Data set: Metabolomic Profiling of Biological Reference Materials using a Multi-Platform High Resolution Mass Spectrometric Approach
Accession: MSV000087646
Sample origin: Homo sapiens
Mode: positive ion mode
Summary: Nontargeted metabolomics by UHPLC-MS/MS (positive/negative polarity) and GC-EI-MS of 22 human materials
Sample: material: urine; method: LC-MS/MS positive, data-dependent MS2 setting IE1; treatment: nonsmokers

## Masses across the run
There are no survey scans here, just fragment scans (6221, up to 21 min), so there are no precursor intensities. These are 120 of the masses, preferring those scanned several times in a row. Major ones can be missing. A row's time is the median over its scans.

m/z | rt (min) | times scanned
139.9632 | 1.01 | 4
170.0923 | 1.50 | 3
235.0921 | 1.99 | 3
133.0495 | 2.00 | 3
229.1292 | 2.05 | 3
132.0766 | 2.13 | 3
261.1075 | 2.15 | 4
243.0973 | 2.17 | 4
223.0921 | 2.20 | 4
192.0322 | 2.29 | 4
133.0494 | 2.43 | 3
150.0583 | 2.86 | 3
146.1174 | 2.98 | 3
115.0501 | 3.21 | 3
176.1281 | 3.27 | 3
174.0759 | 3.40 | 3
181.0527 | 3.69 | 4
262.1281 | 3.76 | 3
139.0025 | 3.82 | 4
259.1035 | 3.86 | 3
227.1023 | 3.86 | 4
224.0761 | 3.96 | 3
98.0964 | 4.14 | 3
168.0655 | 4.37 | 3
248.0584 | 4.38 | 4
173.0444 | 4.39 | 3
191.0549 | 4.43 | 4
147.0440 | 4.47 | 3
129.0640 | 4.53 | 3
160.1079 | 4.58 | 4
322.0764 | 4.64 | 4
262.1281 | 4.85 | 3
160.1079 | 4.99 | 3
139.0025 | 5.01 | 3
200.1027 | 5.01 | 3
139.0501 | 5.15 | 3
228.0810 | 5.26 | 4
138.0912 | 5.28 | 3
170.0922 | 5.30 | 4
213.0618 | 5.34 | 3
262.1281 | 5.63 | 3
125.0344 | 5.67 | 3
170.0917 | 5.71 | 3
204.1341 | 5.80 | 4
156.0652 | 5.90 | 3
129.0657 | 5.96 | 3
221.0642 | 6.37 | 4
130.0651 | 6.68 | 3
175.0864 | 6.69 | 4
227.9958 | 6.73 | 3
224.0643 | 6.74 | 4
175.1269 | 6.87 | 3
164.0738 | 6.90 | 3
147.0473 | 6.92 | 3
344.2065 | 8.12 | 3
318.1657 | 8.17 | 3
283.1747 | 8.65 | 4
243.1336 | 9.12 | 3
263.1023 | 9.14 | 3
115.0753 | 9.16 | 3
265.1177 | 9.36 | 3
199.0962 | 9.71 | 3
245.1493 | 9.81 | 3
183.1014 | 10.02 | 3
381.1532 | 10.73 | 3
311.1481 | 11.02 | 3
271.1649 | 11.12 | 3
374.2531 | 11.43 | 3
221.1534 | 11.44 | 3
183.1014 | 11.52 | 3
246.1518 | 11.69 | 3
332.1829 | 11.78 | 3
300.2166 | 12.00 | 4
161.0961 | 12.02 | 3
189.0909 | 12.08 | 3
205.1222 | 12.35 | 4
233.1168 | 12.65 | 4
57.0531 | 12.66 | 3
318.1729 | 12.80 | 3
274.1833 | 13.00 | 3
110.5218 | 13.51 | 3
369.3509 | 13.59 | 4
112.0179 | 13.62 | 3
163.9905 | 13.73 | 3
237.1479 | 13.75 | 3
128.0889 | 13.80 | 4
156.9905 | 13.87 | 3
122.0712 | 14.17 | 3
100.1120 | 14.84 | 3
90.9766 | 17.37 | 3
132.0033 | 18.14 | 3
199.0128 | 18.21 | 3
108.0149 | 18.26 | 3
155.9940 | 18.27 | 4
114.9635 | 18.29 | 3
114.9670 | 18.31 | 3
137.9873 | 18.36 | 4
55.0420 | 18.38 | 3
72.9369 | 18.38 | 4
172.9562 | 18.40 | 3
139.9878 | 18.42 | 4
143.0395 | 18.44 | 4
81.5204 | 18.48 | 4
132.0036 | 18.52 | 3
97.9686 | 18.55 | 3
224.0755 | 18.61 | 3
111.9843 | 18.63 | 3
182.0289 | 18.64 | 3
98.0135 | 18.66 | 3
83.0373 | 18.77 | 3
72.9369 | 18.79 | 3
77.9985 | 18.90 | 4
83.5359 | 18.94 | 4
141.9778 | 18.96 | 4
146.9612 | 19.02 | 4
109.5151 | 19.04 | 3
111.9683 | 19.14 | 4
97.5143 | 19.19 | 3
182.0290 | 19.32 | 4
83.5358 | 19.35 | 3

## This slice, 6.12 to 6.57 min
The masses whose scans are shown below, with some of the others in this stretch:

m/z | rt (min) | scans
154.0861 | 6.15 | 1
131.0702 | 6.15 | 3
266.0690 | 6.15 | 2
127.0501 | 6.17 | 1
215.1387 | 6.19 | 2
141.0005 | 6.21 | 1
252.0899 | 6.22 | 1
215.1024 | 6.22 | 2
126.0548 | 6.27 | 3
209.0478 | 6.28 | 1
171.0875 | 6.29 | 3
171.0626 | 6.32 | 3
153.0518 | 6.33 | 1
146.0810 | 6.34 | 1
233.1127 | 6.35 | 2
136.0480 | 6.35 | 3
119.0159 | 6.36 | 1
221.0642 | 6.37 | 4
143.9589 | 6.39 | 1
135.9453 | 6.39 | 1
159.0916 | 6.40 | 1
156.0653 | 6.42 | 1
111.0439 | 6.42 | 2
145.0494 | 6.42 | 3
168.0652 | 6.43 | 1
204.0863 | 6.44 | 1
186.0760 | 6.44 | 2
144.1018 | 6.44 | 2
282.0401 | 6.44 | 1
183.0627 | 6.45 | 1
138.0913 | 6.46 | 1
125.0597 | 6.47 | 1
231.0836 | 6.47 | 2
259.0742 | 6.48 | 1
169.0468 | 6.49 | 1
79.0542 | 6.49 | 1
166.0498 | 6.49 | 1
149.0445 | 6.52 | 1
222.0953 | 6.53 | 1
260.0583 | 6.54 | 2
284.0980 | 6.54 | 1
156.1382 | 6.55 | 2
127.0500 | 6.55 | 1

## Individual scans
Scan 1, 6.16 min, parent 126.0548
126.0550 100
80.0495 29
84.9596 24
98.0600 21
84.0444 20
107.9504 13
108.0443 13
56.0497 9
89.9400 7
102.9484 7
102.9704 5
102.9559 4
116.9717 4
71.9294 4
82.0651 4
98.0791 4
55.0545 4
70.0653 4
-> Ion formula C6H8NO2+; adduct and structure open.
Assigned peaks: 126.0550 = C6H8NO2+ precursor; 108.0443 = C6H6NO+ (H2O lost); 98.0600 = C5H8NO+ (CO lost); 84.0444 = C4H6NO+ (C2H2O lost); 82.0651 = C5H8N+ (CO2 lost); 80.0495 = C5H6N+ (CH2O2 lost); 70.0653 = C4H8N+ (C2O2 lost); 56.0497 = C3H6N+ (C3H2O2 lost); 55.0545 = C4H7+ (C2HNO2 lost)

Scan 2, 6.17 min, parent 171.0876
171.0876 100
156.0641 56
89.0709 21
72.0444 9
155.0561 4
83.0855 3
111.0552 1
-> Ion formula C6H11N4O2+; adduct and structure open.
Assigned peaks: 171.0876 = C6H11N4O2+ precursor; 156.0641 = C5H8N4O2+•; 155.0561 = C5H7N4O2+ (CH4 lost); 89.0709 = C3H9N2O+ (C3H2N2O lost); 72.0444 = C3H6NO+ (C3H5N3O lost)

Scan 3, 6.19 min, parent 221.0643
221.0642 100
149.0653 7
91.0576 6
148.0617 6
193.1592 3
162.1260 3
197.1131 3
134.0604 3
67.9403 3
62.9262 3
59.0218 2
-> Ion formula C7H10N4NaO3+; adduct and structure open. Another ion of the same compound would help confirm this.

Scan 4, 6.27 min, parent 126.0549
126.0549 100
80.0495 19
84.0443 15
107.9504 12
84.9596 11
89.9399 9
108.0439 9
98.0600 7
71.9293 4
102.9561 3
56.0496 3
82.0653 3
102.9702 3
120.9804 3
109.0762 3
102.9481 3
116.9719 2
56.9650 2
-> Ion formula C6H8NO2+; adduct and structure open.
Assigned peaks: 126.0549 = C6H8NO2+ precursor; 108.0439 = C6H6NO+ (H2O lost); 98.0600 = C5H8NO+ (CO lost); 84.0443 = C4H6NO+ (C2H2O lost); 82.0653 = C5H8N+ (CO2 lost); 80.0495 = C5H6N+ (CH2O2 lost); 56.0496 = C3H6N+ (C3H2O2 lost)

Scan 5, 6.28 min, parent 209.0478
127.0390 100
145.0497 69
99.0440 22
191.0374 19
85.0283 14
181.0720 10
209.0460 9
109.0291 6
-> Likely formula C7H12O5S ([M+H]+, ion C7H13O5S+).
Assigned peaks: 209.0460 = C7H13O5S+ precursor; 191.0374 = C7H11O4S+ (H2O lost); 145.0497 = C6H9O4+ (CH4OS lost); 127.0390 = C6H7O3+; 109.0291 = C6H5O2+; 99.0440 = C5H7O2+; 85.0283 = C4H5O2+

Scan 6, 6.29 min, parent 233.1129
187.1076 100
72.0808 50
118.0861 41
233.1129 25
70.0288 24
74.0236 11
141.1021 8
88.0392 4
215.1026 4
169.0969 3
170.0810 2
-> Likely formula C9H16N2O5 ([M+H]+, ion C9H17N2O5+).
Possible structures for C9H16N2O5 [M+H]+ (probability): CC(C)C(NC(=O)CC(N)C(=O)O)C(=O)O, p=46%; Aspartyl-Valine, CC(C)C(NC(=O)C(N)CC(=O)O)C(=O)O, p=17%; something else, p=37%
Assigned peaks: 233.1129 = C9H17N2O5+ precursor; 187.1076 = C8H15N2O3+ (CH2O2 lost); 141.1021 = C7H13N2O+ (C2H4O4 lost); 118.0861 = C5H12NO2+; 88.0392 = C3H6NO2+; 74.0236 = C2H4NO2+; 72.0808 = C4H10N+; 70.0288 = C3H4NO+

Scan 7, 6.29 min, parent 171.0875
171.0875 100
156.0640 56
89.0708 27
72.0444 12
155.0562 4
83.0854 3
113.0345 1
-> Ion formula C6H11N4O2+; adduct and structure open.
Assigned peaks: 171.0875 = C6H11N4O2+ precursor; 156.0640 = C5H8N4O2+•; 155.0562 = C5H7N4O2+ (CH4 lost); 89.0708 = C3H9N2O+ (C3H2N2O lost); 72.0444 = C3H6NO+ (C3H5N3O lost)

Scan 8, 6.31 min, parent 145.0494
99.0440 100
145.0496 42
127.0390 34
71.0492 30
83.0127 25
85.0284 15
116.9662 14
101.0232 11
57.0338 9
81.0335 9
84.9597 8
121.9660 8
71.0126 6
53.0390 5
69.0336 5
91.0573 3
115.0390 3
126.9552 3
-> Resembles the [M+H-H2O]+ spectrum of Monomethyl glutaric acid (COC(=O)CCCC(=O)O, m/z 129.0546); the precursor differs by +O. Ion formula C6H9O4+. The link is tentative.
Assigned peaks: 145.0496 = C6H9O4+ precursor; 127.0390 = C6H7O3+ (H2O lost); 115.0390 = C5H7O3+ (CH2O lost); 101.0232 = C4H5O3+ (C2H4O lost); 99.0440 = C5H7O2+ (CH2O2 lost); 85.0284 = C4H5O2+ (C2H4O2 lost); 81.0335 = C5H5O+ (CH2O2 + H2O lost); 71.0492 = C4H7O+ (C2H2O3 lost); 71.0126 = C3H3O2+ (C3H6O2 lost); 69.0336 = C4H5O+ (C2H4O3 lost); 57.0338 = C3H5O+ (C3H4O3 lost); 53.0390 = C4H5+ (C2H4O4 lost)

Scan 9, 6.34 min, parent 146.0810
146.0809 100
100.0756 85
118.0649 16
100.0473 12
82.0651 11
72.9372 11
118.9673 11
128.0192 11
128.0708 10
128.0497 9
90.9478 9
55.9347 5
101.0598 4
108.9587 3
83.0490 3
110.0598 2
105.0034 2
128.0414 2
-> Likely formula C6H11NO3 ([M+H]+, ion C6H12NO3+). Likely class: Carboxylic acids and derivatives.
Possible structures for C6H11NO3 [M+H]+ (probability): O=C(O)C1CCC(O)CN1, p=7%; O=C(O)C1CC(O)CCN1, p=5%; something else, p=88%
Assigned peaks: 146.0809 = C6H12NO3+ precursor; 128.0708 = C6H10NO2+ (H2O lost); 101.0598 = C5H9O2+ (CH3NO lost); 100.0756 = C5H10NO+ (CH2O2 lost); 82.0651 = C5H8N+ (CH2O2 + H2O lost)

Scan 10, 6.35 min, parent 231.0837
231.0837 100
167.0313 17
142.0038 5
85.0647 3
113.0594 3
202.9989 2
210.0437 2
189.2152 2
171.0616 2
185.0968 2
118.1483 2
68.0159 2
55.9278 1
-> Best ion formula, uncertain: C8H16NaO6+.
Assigned peaks: 231.0837 = C8H16NaO6+ precursor; 113.0594 = C6H9O2+; 85.0647 = C5H9O+

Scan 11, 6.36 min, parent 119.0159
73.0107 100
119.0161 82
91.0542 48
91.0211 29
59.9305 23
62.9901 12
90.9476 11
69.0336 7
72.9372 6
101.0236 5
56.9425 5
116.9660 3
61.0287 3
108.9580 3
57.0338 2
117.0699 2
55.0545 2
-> Best ion formula, uncertain: C4H7O2S+.
Assigned peaks: 119.0161 = C4H7O2S+ precursor; 91.0211 = C3H7OS+ (CO lost); 73.0107 = C3H5S+ (CH2O2 lost); 69.0336 = C4H5O+ (H2OS lost); 62.9901 = CH3OS+ (C3H4O lost)

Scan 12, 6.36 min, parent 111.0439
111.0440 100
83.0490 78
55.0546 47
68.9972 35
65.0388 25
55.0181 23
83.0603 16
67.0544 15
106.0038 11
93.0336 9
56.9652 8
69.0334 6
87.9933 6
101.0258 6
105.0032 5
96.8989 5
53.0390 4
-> Ion formula C6H7O2+; adduct and structure open.
Assigned peaks: 111.0440 = C6H7O2+ precursor; 93.0336 = C6H5O+ (H2O lost); 83.0490 = C5H7O+ (CO lost); 69.0334 = C4H5O+ (C2H2O lost); 68.9972 = C3HO2+ (C3H6 lost); 67.0544 = C5H7+ (CO2 lost); 65.0388 = C5H5+ (CH2O2 lost); 55.0546 = C4H7+ (C2O2 lost); 55.0181 = C3H3O+ (C3H4O lost); 53.0390 = C4H5+ (C2H2O2 lost)

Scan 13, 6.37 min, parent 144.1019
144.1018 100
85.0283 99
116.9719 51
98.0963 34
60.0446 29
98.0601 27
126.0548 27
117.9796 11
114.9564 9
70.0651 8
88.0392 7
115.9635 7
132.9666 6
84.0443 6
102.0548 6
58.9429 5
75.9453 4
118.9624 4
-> Ion formula C7H14NO2+; adduct and structure open.
Assigned peaks: 144.1018 = C7H14NO2+ precursor; 102.0548 = C4H8NO2+ (C3H6 lost); 98.0963 = C6H12N+ (CH2O2 lost); 98.0601 = C5H8NO+ (C2H6O lost); 88.0392 = C3H6NO2+ (C4H8 lost); 85.0283 = C4H5O2+ (C3H9N lost); 84.0443 = C4H6NO+ (C3H8O lost); 70.0651 = C4H8N+ (C3H6O2 lost); 60.0446 = C2H6NO+ (C5H8O lost)

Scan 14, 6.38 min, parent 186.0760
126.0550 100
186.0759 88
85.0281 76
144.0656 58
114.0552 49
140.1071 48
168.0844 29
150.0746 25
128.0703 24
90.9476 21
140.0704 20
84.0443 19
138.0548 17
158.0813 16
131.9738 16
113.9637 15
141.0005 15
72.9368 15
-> Ion formula C8H12NO4+; adduct and structure open.
Assigned peaks: 186.0759 = C8H12NO4+ precursor; 158.0813 = C7H12NO3+ (CO lost); 144.0656 = C6H10NO3+ (C2H2O lost); 140.0704 = C7H10NO2+ (CH2O2 lost); 138.0548 = C7H8NO2+ (CH4O2 lost); 128.0703 = C6H10NO2+ (C2H2O2 lost); 126.0550 = C6H8NO2+ (C2H4O2 lost); 114.0552 = C5H8NO2+ (C3H4O2 lost); 85.0281 = C4H5O2+; 84.0443 = C4H6NO+

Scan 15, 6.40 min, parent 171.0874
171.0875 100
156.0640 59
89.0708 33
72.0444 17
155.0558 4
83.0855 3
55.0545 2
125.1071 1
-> Ion formula C6H11N4O2+; adduct and structure open.
Assigned peaks: 171.0875 = C6H11N4O2+ precursor; 156.0640 = C5H8N4O2+•; 155.0558 = C5H7N4O2+ (CH4 lost); 89.0708 = C3H9N2O+ (C3H2N2O lost); 72.0444 = C3H6NO+ (C3H5N3O lost)

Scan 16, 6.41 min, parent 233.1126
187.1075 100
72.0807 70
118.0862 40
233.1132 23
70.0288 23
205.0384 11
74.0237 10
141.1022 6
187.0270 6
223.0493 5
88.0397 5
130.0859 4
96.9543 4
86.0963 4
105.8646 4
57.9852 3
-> Likely formula C9H16N2O5 ([M+H]+, ion C9H17N2O5+).
Possible structures for C9H16N2O5 [M+H]+ (probability): CC(C)C(NC(=O)CC(N)C(=O)O)C(=O)O, p=46%; Aspartyl-Valine, CC(C)C(NC(=O)C(N)CC(=O)O)C(=O)O, p=17%; something else, p=37%
Assigned peaks: 233.1132 = C9H17N2O5+ precursor; 187.1075 = C8H15N2O3+ (CH2O2 lost); 141.1022 = C7H13N2O+ (C2H4O4 lost); 118.0862 = C5H12NO2+; 88.0397 = C3H6NO2+; 74.0237 = C2H4NO2+; 72.0807 = C4H10N+; 70.0288 = C3H4NO+

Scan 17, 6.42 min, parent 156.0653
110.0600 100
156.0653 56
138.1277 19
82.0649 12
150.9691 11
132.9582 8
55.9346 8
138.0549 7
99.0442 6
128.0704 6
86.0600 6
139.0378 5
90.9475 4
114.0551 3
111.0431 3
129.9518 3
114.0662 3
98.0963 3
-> Ion formula C7H10NO3+; adduct and structure open. This scan alone may not settle the call.
Assigned peaks: 156.0653 = C7H10NO3+ precursor; 138.0549 = C7H8NO2+ (H2O lost); 128.0704 = C6H10NO2+ (CO lost); 110.0600 = C6H8NO+ (CH2O2 lost); 99.0442 = C5H7O2+ (C2H3NO lost); 86.0600 = C4H8NO+ (C3H2O2 lost); 82.0649 = C5H8N+ (C2H2O3 lost)

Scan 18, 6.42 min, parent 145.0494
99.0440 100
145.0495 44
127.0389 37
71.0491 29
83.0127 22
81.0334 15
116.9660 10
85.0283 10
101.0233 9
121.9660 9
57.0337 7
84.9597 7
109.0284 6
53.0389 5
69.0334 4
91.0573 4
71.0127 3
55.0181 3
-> Ion formula C6H9O4+; adduct and structure open.
Assigned peaks: 145.0495 = C6H9O4+ precursor; 127.0389 = C6H7O3+ (H2O lost); 109.0284 = C6H5O2+ (2 H2O lost); 101.0233 = C4H5O3+ (C2H4O lost); 99.0440 = C5H7O2+ (CH2O2 lost); 85.0283 = C4H5O2+ (C2H4O2 lost); 83.0127 = C4H3O2+ (C2H6O2 lost); 81.0334 = C5H5O+ (CH2O2 + H2O lost); 71.0491 = C4H7O+ (C2H2O3 lost); 69.0334 = C4H5O+ (C2H4O3 lost); 57.0337 = C3H5O+ (C3H4O3 lost); 53.0389 = C4H5+ (C2H4O4 lost)

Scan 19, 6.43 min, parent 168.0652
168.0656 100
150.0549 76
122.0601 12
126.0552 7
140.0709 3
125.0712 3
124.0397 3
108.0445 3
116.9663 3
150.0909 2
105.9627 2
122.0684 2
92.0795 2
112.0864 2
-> Likely formula C8H9NO3 ([M+H]+, ion C8H10NO3+).
Possible structures for C8H9NO3 [M+H]+ (probability): Pyridoxal, Cc1ncc(CO)c(C=O)c1O, p=16%; 3-(5-hydroxy-2-pyridinyl)propanoic acid, O=C(O)CCc1ccc(O)cn1, p=6%; 3-(3-hydroxy-2-pyridinyl)propanoic acid, O=C(O)CCc1ncccc1O, p=6%; something else, p=72%
Assigned peaks: 168.0656 = C8H10NO3+ precursor; 150.0549 = C8H8NO2+ (H2O lost); 140.0709 = C7H10NO2+ (CO lost); 126.0552 = C6H8NO2+ (C2H2O lost); 122.0601 = C7H8NO+ (CH2O2 lost)

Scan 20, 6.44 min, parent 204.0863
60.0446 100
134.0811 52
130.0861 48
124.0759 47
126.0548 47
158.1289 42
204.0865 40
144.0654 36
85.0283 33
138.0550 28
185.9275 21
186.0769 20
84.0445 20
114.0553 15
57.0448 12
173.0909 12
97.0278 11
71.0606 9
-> Ion formula C8H14NO5+; adduct and structure open.
Assigned peaks: 204.0865 = C8H14NO5+ precursor; 186.0769 = C8H12NO4+ (H2O lost); 144.0654 = C6H10NO3+ (C2H4O2 lost); 138.0550 = C7H8NO2+; 134.0811 = C5H12NO3+ (C3H2O2 lost); 130.0861 = C6H12NO2+ (C2H2O3 lost); 126.0548 = C6H8NO2+ (C2H6O3 lost); 124.0759 = C7H10NO+ (CH4O4 lost); 114.0553 = C5H8NO2+ (C3H6O3 lost); 97.0278 = C5H5O2+; 85.0283 = C4H5O2+; 84.0445 = C4H6NO+; 60.0446 = C2H6NO+

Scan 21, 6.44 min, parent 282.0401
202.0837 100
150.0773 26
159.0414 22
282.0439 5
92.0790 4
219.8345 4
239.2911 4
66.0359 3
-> Likely formula C10H13NO5S ([M+Na]+, ion C10H13NNaO5S+). Another ion of the same compound would help confirm this.
Assigned peaks: 282.0439 = C10H13NNaO5S+ precursor; 202.0837 = C10H13NNaO2+ (SO3 lost); 159.0414 = C8H8NaO2+

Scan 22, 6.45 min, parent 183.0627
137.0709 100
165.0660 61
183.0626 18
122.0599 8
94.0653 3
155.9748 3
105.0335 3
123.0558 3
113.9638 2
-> Fragments with one fitting formula: 137.0709 C7H9N2O+. No formula scored well. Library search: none.

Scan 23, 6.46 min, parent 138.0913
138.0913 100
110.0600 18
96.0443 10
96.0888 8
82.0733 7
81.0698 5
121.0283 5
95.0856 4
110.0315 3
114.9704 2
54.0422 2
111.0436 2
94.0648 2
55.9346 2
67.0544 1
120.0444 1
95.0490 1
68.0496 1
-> Ion formula C8H12NO+; adduct and structure open.
Assigned peaks: 138.0913 = C8H12NO+ precursor; 110.0600 = C6H8NO+ (C2H4 lost); 96.0443 = C5H6NO+ (C3H6 lost); 95.0856 = C7H11+ (HNCO lost); 95.0490 = C6H7O+ (C2H5N lost); 94.0648 = C6H8N+ (C2H4O lost); 81.0698 = C6H9+ (C2H3NO lost); 68.0496 = C4H6N+ (C4H6O lost); 67.0544 = C5H7+ (C3H5NO lost)

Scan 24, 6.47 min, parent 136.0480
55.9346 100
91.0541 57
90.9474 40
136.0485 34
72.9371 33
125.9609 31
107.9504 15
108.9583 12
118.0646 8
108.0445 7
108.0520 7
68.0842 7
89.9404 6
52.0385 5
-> Reads as inorganic or metal-containing ion.

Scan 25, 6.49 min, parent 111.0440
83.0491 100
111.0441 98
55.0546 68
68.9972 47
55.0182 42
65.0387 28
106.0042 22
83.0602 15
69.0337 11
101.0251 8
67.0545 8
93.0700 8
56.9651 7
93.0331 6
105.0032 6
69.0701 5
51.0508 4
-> Ion formula C6H7O2+; adduct and structure open.
Possible structures for C6H6O2 [M+H]+ (probability): Resorcinol, Oc1cccc(O)c1, p=33%; Hydroquinone, Oc1ccc(O)cc1, p=5%; something else, p=62%
Assigned peaks: 111.0441 = C6H7O2+ precursor; 93.0331 = C6H5O+ (H2O lost); 83.0491 = C5H7O+ (CO lost); 69.0337 = C4H5O+ (C2H2O lost); 68.9972 = C3HO2+ (C3H6 lost); 67.0545 = C5H7+ (CO2 lost); 65.0387 = C5H5+ (CH2O2 lost); 55.0546 = C4H7+ (C2O2 lost); 55.0182 = C3H3O+ (C3H4O lost)

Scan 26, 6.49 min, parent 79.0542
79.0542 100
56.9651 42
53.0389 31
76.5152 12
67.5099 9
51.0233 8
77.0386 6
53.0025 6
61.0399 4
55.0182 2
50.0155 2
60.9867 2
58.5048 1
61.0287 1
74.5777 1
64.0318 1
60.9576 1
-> Ion formula C6H7+; adduct and structure open.

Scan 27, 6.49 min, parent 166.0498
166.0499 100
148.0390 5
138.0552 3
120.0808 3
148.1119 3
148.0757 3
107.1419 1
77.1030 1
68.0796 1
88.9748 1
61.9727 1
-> Best ion formula, uncertain: C8H8NO3+.

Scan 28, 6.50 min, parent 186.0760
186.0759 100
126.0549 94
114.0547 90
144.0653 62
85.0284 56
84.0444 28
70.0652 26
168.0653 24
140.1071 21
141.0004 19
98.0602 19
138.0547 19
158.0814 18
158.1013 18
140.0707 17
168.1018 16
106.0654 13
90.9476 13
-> Ion formula C8H12NO4+; adduct and structure open.
Assigned peaks: 186.0759 = C8H12NO4+ precursor; 168.0653 = C8H10NO3+ (H2O lost); 158.0814 = C7H12NO3+ (CO lost); 144.0653 = C6H10NO3+ (C2H2O lost); 140.0707 = C7H10NO2+ (CH2O2 lost); 138.0547 = C7H8NO2+ (CH4O2 lost); 126.0549 = C6H8NO2+ (C2H4O2 lost); 114.0547 = C5H8NO2+ (C3H4O2 lost); 106.0654 = C7H8N+ (CH4O4 lost); 98.0602 = C5H8NO+ (C3H4O3 lost); 85.0284 = C4H5O2+; 84.0444 = C4H6NO+; 70.0652 = C4H8N+

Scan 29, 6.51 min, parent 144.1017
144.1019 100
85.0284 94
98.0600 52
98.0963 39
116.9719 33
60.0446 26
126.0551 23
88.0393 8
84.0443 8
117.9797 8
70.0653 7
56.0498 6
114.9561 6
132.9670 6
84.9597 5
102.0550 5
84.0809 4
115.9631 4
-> Ion formula C7H14NO2+; adduct and structure open. Likely class: Carboxylic acids and derivatives.
Assigned peaks: 144.1019 = C7H14NO2+ precursor; 102.0550 = C4H8NO2+ (C3H6 lost); 98.0963 = C6H12N+ (CH2O2 lost); 98.0600 = C5H8NO+ (C2H6O lost); 88.0393 = C3H6NO2+ (C4H8 lost); 85.0284 = C4H5O2+ (C3H9N lost); 84.0809 = C5H10N+ (C2H4O2 lost); 84.0443 = C4H6NO+ (C3H8O lost); 70.0653 = C4H8N+ (C3H6O2 lost); 60.0446 = C2H6NO+ (C5H8O lost); 56.0498 = C3H6N+ (C4H8O2 lost)

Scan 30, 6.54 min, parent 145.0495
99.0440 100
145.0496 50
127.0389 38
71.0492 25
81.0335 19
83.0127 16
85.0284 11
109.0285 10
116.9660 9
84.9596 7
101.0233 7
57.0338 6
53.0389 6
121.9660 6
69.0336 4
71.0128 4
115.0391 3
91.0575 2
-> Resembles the [M+H-H2O]+ spectrum of Monomethyl glutaric acid (COC(=O)CCCC(=O)O, m/z 129.0546); the precursor differs by +O. That gives C6H9O4+. The scaffold is a hypothesis.
Assigned peaks: 145.0496 = C6H9O4+ precursor; 127.0389 = C6H7O3+ (H2O lost); 115.0391 = C5H7O3+ (CH2O lost); 101.0233 = C4H5O3+ (C2H4O lost); 99.0440 = C5H7O2+ (CH2O2 lost); 85.0284 = C4H5O2+ (C2H4O2 lost); 81.0335 = C5H5O+ (CH2O2 + H2O lost); 71.0492 = C4H7O+ (C2H2O3 lost); 71.0128 = C3H3O2+ (C3H6O2 lost); 69.0336 = C4H5O+ (C2H4O3 lost); 57.0338 = C3H5O+ (C3H4O3 lost); 53.0389 = C4H5+ (C2H4O4 lost)

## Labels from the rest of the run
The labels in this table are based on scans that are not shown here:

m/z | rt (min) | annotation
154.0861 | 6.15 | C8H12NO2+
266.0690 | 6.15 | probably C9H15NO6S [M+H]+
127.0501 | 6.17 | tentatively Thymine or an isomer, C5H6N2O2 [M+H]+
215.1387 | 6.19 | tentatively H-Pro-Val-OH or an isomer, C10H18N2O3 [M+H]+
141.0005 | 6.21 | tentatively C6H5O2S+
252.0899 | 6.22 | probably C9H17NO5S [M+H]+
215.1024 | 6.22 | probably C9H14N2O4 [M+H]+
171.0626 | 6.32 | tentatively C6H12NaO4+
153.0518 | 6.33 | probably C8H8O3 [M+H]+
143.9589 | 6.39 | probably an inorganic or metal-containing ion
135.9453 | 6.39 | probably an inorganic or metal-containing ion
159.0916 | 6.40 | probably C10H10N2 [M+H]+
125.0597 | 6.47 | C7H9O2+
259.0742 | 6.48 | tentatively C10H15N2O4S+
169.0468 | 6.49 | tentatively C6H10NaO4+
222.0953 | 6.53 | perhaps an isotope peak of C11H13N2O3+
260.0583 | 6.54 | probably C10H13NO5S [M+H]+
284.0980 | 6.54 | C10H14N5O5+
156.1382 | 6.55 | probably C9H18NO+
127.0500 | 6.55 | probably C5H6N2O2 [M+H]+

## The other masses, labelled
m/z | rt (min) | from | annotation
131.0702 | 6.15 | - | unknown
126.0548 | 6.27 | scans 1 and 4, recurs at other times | C6H8NO2+ (perhaps background, or a peak's tail)
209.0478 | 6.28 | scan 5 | probably C7H12O5S [M+H]+
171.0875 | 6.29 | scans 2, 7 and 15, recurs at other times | C6H11N4O2+ (perhaps background, or a peak's tail)
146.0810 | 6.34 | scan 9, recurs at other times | probably C6H11NO3 [M+H]+ (perhaps background, or a peak's tail)
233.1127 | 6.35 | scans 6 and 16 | probably C9H16N2O5 [M+H]+
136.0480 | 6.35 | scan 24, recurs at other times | probably an inorganic or metal-containing ion (perhaps background, or a peak's tail)
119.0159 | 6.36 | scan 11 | tentatively C4H7O2S+
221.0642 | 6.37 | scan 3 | probably C7H10N4NaO3+
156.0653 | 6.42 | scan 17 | probably C7H10NO3+
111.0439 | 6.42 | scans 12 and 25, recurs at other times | C6H7O2+ (perhaps background, or a peak's tail)
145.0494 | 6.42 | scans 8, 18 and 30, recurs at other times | C6H9O4+ (perhaps background, or a peak's tail)
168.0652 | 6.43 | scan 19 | probably C8H9NO3 [M+H]+
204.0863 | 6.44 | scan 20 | C8H14NO5+
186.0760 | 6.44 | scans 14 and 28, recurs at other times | C8H12NO4+ (perhaps background, or a peak's tail)
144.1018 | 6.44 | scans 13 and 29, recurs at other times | C7H14NO2+ (perhaps background, or a peak's tail)
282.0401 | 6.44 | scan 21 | probably C10H13NO5S [M+Na]+
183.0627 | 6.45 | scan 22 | unknown
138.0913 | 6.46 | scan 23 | C8H12NO+
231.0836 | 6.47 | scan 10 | tentatively C8H16NaO6+
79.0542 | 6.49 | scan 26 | probably C6H7+
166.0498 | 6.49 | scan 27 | tentatively C8H8NO3+
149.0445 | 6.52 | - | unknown